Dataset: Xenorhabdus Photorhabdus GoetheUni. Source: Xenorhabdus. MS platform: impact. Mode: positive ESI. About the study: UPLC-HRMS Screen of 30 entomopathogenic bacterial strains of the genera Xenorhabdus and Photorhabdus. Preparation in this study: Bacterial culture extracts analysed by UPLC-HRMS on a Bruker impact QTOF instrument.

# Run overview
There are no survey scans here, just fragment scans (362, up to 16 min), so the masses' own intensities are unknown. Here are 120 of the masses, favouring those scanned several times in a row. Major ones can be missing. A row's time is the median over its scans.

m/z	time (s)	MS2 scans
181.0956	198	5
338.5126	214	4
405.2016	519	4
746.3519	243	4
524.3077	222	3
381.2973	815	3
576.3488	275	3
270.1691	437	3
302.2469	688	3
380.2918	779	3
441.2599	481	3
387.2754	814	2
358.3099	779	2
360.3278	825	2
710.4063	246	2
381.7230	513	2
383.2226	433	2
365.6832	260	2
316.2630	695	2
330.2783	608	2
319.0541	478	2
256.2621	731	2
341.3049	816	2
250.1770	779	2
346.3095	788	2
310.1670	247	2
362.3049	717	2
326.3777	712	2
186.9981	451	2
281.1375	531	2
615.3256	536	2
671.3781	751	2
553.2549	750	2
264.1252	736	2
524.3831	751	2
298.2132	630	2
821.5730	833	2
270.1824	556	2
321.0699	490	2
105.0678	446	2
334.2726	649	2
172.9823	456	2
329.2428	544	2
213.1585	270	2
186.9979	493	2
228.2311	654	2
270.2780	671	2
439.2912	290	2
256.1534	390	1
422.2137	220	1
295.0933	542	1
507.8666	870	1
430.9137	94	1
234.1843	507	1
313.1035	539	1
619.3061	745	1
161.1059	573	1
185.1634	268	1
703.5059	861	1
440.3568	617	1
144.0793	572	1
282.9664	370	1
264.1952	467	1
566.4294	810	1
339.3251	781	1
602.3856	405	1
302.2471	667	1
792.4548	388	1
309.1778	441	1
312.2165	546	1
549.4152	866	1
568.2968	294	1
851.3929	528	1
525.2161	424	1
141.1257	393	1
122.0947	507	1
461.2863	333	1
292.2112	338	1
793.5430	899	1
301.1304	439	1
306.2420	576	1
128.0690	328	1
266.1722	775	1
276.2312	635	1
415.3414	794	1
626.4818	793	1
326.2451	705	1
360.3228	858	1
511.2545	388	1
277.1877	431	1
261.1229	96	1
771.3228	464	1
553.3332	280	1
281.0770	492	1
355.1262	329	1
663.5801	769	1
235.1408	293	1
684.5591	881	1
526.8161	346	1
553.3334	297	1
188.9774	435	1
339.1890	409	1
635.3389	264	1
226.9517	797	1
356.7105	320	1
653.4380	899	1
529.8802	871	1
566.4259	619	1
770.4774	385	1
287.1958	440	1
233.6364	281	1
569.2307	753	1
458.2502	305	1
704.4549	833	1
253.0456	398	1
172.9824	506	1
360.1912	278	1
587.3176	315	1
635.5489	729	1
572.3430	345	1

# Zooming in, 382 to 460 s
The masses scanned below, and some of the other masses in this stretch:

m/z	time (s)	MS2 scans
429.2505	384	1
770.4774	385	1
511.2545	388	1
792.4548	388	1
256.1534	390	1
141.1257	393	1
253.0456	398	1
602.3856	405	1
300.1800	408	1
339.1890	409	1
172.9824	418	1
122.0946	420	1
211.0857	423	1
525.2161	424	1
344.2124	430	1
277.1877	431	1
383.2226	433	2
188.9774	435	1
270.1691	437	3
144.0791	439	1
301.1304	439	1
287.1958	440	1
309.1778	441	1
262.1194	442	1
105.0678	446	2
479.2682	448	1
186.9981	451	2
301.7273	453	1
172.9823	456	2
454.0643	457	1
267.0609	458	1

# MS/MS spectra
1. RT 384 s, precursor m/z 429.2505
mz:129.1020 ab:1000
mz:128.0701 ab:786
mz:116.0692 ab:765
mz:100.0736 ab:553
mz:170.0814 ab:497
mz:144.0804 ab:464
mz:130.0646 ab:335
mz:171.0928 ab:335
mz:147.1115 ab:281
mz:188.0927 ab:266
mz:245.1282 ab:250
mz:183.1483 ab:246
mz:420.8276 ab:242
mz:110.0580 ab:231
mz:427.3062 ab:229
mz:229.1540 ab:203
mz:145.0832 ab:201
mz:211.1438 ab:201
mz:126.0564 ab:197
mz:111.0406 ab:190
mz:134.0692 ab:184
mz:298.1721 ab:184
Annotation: Ion C23H33N4O4+, likely [M+H]+ of C23H32N4O4; structure open. A better scan would help confirm this. (p = 0.74).
Peaks: 100.0736 C5H10NO+ | 110.0580 C6H8NO+ | 116.0692 C5H10NO2+ | 128.0701 C6H10NO2+ | 129.1020 C6H13N2O+ | 130.0646 C9H8N+ | 134.0692 C7H8N3+ | 144.0804 C10H10N+ | 147.1115 C6H15N2O2+ | 183.1483 C10H19N2O+ | 245.1282 C14H17N2O2+ | 298.1721 C14H24N3O4+

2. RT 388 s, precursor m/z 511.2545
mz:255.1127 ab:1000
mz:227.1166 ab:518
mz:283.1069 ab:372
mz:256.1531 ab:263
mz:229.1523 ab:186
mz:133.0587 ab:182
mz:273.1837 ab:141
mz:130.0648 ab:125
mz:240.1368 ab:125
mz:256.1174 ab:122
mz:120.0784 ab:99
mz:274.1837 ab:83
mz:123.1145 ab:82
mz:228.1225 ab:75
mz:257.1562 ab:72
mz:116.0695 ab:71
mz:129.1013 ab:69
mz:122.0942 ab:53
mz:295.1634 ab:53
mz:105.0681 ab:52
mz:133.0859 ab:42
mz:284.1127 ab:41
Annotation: Ion C27H35N4O6+, likely [M+H]+ of C27H34N4O6; structure open. (p = 0.88).
Peaks: 105.0681 C8H9+ | 116.0695 C5H10NO2+ | 120.0784 C8H10N+ | 122.0942 C8H12N+ | 123.1145 C9H15+ | 129.1013 C6H13N2O+ | 130.0648 C9H8N+ | 133.0587 C4H9N2O3+ | 227.1166 C14H15N2O+ | 229.1523 C11H21N2O3+ | 240.1368 C16H18NO+ | 256.1531 C13H22NO4+ | 273.1837 C18H25O2+ | 283.1069 C16H15N2O3+

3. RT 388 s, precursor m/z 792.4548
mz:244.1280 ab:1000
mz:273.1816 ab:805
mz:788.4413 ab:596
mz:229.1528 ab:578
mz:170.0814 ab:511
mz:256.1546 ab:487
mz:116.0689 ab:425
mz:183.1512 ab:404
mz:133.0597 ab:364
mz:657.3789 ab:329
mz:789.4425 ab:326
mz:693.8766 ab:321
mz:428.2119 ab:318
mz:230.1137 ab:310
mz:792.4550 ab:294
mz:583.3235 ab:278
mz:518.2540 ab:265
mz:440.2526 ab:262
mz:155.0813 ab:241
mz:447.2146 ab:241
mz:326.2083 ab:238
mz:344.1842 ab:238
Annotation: Ion C40H63N7NaO8+, likely [M+Na]+ of C40H63N7O8; structure open. This ion alone may not settle the call. (p = 0.77).
Peaks: 116.0689 C5H10NO2+

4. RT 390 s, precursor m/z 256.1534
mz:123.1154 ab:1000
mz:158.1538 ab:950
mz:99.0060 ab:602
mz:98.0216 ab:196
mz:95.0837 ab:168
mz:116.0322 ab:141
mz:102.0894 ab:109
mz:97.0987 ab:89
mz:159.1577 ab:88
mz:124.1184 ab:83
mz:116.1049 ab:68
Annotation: Ion C13H22NO4+, likely [M+H]+ of C13H21NO4; structure open. (p = 0.92).
Peaks: 95.0837 C7H11+ | 97.0987 C7H13+ | 98.0216 C4H4NO2+ | 99.0060 C4H3O3+ | 102.0894 C5H12NO+ | 116.0322 C4H6NO3+ | 116.1049 C6H14NO+ | 123.1154 C9H15+ | 158.1538 C9H20NO+ (loss of C4H2O3)

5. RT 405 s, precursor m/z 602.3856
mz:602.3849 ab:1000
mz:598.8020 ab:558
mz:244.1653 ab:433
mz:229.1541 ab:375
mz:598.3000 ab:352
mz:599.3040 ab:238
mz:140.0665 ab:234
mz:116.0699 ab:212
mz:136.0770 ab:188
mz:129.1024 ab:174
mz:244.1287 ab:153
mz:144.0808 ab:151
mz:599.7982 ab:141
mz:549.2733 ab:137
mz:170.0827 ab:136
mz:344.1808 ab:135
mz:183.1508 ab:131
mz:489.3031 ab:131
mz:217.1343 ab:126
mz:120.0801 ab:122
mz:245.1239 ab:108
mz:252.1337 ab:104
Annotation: By mass alone: 120.0801 C8H10N+, 116.0699 C5H10NO2+. Commonly read as 120.0801 (phenylalanine immonium), though other structures fit. No confident formula. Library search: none.

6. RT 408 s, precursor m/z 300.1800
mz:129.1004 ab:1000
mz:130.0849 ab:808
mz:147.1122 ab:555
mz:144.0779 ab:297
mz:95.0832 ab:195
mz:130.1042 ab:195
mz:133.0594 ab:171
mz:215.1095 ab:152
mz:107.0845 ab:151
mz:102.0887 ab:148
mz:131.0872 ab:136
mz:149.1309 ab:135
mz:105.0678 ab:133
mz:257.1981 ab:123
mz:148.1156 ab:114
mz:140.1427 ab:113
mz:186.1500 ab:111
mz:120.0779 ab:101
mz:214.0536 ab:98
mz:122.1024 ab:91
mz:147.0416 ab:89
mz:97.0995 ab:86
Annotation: Best ion formula, uncertain: C15H26NO5+. This ion alone may not settle the call.

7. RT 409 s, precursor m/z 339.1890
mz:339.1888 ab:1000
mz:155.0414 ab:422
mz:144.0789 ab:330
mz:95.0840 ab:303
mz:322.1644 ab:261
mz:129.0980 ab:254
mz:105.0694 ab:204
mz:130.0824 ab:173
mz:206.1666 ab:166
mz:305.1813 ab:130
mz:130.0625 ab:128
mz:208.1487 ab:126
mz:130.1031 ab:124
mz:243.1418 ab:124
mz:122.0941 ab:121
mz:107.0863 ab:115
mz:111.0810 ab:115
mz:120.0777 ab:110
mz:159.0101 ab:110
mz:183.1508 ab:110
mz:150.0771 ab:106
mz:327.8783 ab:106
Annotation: Ion C15H28N2NaO5+, likely [M+Na]+ of C15H28N2O5; structure open. This ion alone may not settle the call. (p = 0.74).
Peaks: 105.0694 C8H9+ | 107.0863 C8H11+ | 111.0810 C7H11O+ | 120.0777 C6H11NNa+ | 144.0789 C10H10N+ | 155.0414 C4H8N2NaO3+ | 339.1888 C15H28N2NaO5+ (precursor)

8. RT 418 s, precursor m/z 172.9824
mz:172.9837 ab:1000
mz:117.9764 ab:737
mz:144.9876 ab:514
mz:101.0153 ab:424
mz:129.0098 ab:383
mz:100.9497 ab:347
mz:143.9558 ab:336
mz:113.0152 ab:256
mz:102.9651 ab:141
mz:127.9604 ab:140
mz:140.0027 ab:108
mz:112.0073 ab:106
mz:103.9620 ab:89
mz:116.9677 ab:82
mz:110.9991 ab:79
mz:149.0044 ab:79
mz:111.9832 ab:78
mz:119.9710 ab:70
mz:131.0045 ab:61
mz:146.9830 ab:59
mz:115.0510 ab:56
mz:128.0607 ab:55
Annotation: Ion C5H5N2OS2+, likely [M+H]+ of C5H4N2OS2; structure open. (p = 0.83).
Peaks: 100.9497 C3HS2+ (loss of C2H4N2O) | 101.0153 C3H5N2S+ (loss of C2OS) | 102.9651 C3H3S2+ (loss of C2H2N2O) | 103.9620 C2H2NS2+ (loss of C3H3NO) | 110.9991 C4H3N2S+ (loss of CH2OS) | 111.9832 C4H2NOS+ (loss of CH3NS) | 113.0152 C4H5N2S+ (loss of COS) | 117.9764 C3H4NS2+ (loss of C2HNO) | 127.9604 C4H2NS2+ (loss of CH3NO) | 129.0098 C4H5N2OS+ (loss of CS) | 143.9558 C4H2NOS2+ (loss of CH3N) | 144.9876 C4H5N2S2+ (loss of CO) | 172.9837 C5H5N2OS2+ (precursor)

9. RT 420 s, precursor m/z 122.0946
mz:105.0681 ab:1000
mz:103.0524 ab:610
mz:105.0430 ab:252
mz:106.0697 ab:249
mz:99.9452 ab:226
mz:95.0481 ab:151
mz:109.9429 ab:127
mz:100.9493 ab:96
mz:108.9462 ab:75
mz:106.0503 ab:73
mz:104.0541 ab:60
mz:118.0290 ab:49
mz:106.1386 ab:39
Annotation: Best ion formula, uncertain: C8H12N+. A better scan would help confirm this. Much of the strong signal is not assigned to this ion.

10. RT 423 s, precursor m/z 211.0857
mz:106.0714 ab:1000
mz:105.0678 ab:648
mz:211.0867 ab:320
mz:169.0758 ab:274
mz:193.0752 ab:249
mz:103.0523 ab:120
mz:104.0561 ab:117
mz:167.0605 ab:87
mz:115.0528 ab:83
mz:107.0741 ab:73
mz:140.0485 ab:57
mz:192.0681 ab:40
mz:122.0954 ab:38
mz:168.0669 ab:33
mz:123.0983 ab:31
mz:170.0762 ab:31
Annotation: The ion is C13H11N2O+. Much of the strong signal is not assigned to this ion.

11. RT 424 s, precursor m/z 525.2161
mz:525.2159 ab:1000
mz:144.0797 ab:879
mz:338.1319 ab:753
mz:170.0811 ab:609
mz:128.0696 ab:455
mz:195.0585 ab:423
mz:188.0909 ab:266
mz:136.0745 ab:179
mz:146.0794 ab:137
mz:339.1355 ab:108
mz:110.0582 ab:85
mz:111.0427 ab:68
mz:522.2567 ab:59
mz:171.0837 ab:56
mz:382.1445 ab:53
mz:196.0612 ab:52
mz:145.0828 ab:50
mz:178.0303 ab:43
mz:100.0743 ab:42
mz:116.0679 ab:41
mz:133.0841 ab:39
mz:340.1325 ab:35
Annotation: Ion C27H33N4O5S+, likely [M+H]+ of C27H32N4O5S; structure open. (p = 0.78).
Peaks: 100.0743 C5H10NO+ | 110.0582 C6H8NO+ | 111.0427 C6H7O2+ | 128.0696 C6H10NO2+ | 136.0745 C8H10NO+ | 144.0797 C10H10N+ | 146.0794 C6H12NO3+ | 170.0811 C8H12NO3+ | 178.0303 C9H8NOS+ | 188.0909 C8H14NO4+ | 195.0585 C9H11N2OS+ | 525.2159 C27H33N4O5S+ (precursor)

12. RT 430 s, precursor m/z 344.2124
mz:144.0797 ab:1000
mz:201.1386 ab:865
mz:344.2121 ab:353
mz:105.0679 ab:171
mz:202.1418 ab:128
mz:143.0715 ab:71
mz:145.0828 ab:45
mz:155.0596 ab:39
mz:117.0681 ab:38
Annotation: Tentatively Cc1c(C)[n+](CCc2c[nH]c3ccccc23)cn1CCc1ccccc1 (C23H26N3, [M]+). (p = 0.55). Likely class: Indoles and derivatives.
Candidates for C23H26N3 [M]+, with the chance of each: Cc1c(C)[n+](CCc2c[nH]c3ccccc23)cn1CCc1ccccc1 (0.55) | other (0.45)
Peaks: 105.0679 C8H9+ | 144.0797 C10H10N+ | 201.1386 C13H17N2+ | 344.2121 C23H26N3+ (precursor)

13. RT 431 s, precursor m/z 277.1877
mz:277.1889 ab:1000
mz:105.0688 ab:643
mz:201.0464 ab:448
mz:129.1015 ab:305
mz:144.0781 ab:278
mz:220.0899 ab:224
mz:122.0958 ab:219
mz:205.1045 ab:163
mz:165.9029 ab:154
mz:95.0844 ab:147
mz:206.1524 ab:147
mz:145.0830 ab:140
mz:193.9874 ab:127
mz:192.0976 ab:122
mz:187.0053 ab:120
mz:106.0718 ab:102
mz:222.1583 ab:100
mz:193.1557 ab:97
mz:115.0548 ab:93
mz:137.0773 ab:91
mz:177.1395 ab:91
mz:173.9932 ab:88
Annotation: By mass alone: 122.0958 C8H12N+. No confident formula. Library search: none.

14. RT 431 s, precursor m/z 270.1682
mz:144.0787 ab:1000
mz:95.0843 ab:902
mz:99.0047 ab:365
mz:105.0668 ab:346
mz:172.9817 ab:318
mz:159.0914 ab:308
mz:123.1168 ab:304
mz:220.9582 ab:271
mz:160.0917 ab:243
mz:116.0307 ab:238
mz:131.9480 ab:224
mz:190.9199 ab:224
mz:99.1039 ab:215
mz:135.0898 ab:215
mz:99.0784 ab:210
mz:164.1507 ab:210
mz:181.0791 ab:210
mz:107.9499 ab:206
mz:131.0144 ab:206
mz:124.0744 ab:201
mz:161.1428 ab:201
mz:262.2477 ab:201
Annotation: Best ion formula, uncertain: C14H24NO4+. This ion alone may not settle the call. Much of the strong signal is not assigned to this ion.

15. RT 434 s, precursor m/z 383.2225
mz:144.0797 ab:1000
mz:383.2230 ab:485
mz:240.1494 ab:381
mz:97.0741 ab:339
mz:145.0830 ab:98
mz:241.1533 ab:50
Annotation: Best ion formula, uncertain: C25H27N4+. (p = 0.81).
Peaks: 97.0741 C5H9N2+ | 144.0797 C10H10N+ | 240.1494 C15H18N3+ | 383.2230 C25H27N4+ (precursor)

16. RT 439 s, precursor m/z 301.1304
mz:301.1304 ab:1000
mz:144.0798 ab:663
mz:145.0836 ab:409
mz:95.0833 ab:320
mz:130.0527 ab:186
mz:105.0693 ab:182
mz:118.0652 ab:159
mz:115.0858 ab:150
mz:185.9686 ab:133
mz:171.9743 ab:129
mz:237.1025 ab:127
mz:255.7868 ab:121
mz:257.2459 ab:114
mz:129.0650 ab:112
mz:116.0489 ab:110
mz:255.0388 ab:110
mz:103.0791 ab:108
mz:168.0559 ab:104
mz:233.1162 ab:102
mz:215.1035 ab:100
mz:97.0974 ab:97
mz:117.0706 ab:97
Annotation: Ion C18H18N2NaO+, likely [M+Na]+ of C18H18N2O; structure open. This ion alone may not settle the call. (p = 0.87).
Peaks: 105.0693 C8H9+ | 115.0858 C5H11N2O+ | 116.0489 C8H6N+ | 117.0706 C9H9+ | 118.0652 C8H8N+ | 144.0798 C10H10N+ | 237.1025 C15H13N2O+ (loss of C3H5Na) | 301.1304 C18H18N2NaO+ (precursor)

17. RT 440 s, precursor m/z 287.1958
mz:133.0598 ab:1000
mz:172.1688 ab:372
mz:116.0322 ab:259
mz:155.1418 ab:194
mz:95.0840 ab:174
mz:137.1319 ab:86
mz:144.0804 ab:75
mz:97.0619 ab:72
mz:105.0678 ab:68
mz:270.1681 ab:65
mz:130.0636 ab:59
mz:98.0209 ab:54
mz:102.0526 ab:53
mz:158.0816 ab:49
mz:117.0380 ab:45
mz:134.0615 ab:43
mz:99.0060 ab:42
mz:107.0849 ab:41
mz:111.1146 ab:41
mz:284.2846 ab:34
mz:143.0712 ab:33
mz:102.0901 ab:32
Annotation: Best ion formula, uncertain: C14H27N2O4+. A better scan would help confirm this. (p = 0.62).
Peaks: 95.0840 C7H11+ | 98.0209 C4H4NO2+ | 99.0060 C4H3O3+ | 102.0526 C4H8NO2+ | 105.0678 C8H9+ | 107.0849 C8H11+ | 111.1146 C8H15+ | 116.0322 C4H6NO3+ | 130.0636 C9H8N+ | 133.0598 C4H9N2O3+ | 137.1319 C10H17+ | 144.0804 C10H10N+ | 155.1418 C10H19O+ | 172.1688 C10H22NO+ | 270.1681 C14H24NO4+ (loss of NH3)

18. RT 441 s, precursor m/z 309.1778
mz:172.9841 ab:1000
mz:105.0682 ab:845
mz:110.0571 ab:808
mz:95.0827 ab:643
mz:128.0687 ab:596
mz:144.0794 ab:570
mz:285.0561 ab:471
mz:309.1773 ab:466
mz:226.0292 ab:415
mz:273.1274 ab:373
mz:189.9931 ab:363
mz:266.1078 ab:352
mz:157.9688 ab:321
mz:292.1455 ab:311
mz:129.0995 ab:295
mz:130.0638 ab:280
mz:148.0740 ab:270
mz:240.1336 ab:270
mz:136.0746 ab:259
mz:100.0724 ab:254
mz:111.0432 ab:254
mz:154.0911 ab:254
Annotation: Best ion formula, uncertain: C14H26N2NaO4+. This ion alone may not settle the call. (p = 0.72).
Peaks: 111.0432 C6H7O2+ | 129.0995 C6H13N2O+ | 130.0638 C9H8N+ | 136.0746 C8H10NO+ | 144.0794 C10H10N+ | 148.0740 C9H10NO+ | 309.1773 C14H26N2NaO4+ (precursor)

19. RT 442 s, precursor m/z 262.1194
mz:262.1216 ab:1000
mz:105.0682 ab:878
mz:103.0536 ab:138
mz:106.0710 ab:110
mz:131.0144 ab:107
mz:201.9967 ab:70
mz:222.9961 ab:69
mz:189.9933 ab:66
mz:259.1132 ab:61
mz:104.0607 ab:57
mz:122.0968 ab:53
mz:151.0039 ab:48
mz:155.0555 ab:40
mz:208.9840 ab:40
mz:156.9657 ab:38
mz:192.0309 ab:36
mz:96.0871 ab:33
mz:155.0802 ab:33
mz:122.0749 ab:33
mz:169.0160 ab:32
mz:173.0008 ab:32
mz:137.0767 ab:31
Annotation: By mass alone: 122.0968 C8H12N+. Candidate ion formulas, none certain: C10H20N3O3S+, score 0.08. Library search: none.

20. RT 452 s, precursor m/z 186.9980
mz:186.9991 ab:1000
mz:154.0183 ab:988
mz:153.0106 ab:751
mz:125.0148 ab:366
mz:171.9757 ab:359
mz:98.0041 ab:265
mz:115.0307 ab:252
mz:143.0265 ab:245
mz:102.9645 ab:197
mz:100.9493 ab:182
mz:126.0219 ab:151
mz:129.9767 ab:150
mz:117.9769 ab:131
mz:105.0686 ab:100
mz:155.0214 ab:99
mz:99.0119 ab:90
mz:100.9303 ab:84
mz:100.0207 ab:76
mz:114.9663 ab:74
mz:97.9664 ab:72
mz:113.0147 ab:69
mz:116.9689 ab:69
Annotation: Ion C6H7N2OS2+, likely [M+H]+ of C6H6N2OS2; structure open. (p = 0.81).
Peaks: 98.0041 C4H4NS+ (loss of C2H3NOS) | 100.0207 C4H6NS+ (loss of C2HNOS) | 100.9493 C3HS2+ (loss of C3H6N2O) | 102.9645 C3H3S2+ (loss of C3H4N2O) | 113.0147 C4H5N2S+ (loss of C2H2OS) | 114.9663 C4H3S2+ (loss of C2H4N2O) | 115.0307 C4H7N2S+ (loss of C2OS) | 117.9769 C3H4NS2+ (loss of C3H3NO) | 125.0148 C5H5N2S+ (loss of CH2OS) | 129.9767 C4H4NS2+ (loss of C2H3NO) | 143.0265 C5H7N2OS+ (loss of CS) | 153.0106 C6H5N2OS+ (loss of H2S) | 186.9991 C6H7N2OS2+ (precursor)

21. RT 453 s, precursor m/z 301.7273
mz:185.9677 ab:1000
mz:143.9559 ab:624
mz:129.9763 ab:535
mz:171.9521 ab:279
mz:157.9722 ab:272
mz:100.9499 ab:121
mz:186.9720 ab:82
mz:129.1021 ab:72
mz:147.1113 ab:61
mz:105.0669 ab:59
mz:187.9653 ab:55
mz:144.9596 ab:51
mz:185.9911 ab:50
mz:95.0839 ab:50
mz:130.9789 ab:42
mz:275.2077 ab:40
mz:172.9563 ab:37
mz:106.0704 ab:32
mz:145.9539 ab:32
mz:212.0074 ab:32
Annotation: Likely inorganic or metal-containing ion. (p = 0.80)

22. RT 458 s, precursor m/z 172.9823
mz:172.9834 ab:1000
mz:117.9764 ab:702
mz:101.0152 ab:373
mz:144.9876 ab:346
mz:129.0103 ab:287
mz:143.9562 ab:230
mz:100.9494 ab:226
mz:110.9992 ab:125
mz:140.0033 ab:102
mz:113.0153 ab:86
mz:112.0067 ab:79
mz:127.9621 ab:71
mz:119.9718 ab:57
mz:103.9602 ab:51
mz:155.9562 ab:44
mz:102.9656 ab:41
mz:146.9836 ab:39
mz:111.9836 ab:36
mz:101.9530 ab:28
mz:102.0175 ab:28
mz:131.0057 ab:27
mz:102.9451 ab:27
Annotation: Best ion formula, uncertain: C5H5N2OS2+. (p = 0.90).
Peaks: 100.9494 C3HS2+ (loss of C2H4N2O) | 101.0152 C3H5N2S+ (loss of C2OS) | 102.9656 C3H3S2+ (loss of C2H2N2O) | 103.9602 C2H2NS2+ (loss of C3H3NO) | 110.9992 C4H3N2S+ (loss of CH2OS) | 111.9836 C4H2NOS+ (loss of CH3NS) | 113.0153 C4H5N2S+ (loss of COS) | 117.9764 C3H4NS2+ (loss of C2HNO) | 127.9621 C4H2NS2+ (loss of CH3NO) | 129.0103 C4H5N2OS+ (loss of CS) | 143.9562 C4H2NOS2+ (loss of CH3N) | 144.9876 C4H5N2S2+ (loss of CO) | 172.9834 C5H5N2OS2+ (precursor)

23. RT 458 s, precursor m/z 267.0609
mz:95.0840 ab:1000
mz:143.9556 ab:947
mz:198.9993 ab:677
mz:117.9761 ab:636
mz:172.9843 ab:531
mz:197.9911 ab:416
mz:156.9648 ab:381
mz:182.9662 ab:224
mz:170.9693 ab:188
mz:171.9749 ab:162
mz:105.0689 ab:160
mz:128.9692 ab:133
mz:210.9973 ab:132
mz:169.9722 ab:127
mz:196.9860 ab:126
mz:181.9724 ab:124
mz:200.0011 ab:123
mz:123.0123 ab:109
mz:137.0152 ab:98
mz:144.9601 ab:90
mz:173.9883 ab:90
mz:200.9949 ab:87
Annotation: Best ion formula, uncertain: C12H15N2OS2+. (p = 0.53).
Peaks: 95.0840 C7H11+ | 105.0689 C8H9+ | 117.9761 C3H4NS2+ | 137.0152 C6H5N2S+ | 143.9556 C4H2NOS2+ | 169.9722 C6H4NOS2+ (loss of C6H11N) | 181.9724 C7H4NOS2+ (loss of C5H11N) | 198.9993 C7H7N2OS2+ (loss of C5H8) | 210.9973 C8H7N2OS2+ (loss of C4H8)

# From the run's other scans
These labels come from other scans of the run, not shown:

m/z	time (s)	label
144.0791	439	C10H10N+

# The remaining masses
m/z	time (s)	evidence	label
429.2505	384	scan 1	probably C23H32N4O4 [M+H]+
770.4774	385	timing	probably [M+H]+ of the molecule that gives 792.4548 (C40H63N7O8)
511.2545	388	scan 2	probably C27H34N4O6 [M+H]+
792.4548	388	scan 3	probably C40H63N7O8 [M+Na]+
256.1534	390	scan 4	probably C13H21NO4 [M+H]+
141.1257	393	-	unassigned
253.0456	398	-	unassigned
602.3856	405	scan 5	unassigned
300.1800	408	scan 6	tentatively C15H26NO5+
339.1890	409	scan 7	probably C15H28N2O5 [M+Na]+
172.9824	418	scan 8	probably C5H4N2OS2 [M+H]+
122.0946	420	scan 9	tentatively C8H12N+ (the spectrum may be mixed)
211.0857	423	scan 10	probably C13H11N2O+ (the spectrum may be mixed)
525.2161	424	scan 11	probably C27H32N4O5S [M+H]+
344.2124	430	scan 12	tentatively Cc1c(C)[n+](CCc2c[nH]c3ccccc23)cn1CCc1ccccc1, C23H26N3 [M]+
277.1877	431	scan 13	unassigned
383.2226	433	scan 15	tentatively C25H27N4+
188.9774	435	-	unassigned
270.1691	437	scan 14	tentatively C14H24NO4+ (the spectrum may be mixed)
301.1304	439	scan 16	probably C18H18N2O [M+Na]+
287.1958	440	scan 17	tentatively C14H27N2O4+
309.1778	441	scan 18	tentatively C14H26N2NaO4+
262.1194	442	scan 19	unassigned
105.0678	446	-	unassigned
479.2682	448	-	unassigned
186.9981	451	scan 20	probably C6H6N2OS2 [M+H]+
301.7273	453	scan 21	probably an inorganic or metal-containing ion
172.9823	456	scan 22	tentatively C5H5N2OS2+
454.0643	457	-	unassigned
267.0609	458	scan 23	tentatively C12H15N2OS2+

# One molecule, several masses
- At 388 s, 2 masses probably come from one molecule, C40H63N7O8: 792.4548 [M+Na]+ and 770.4774 [M+H]+.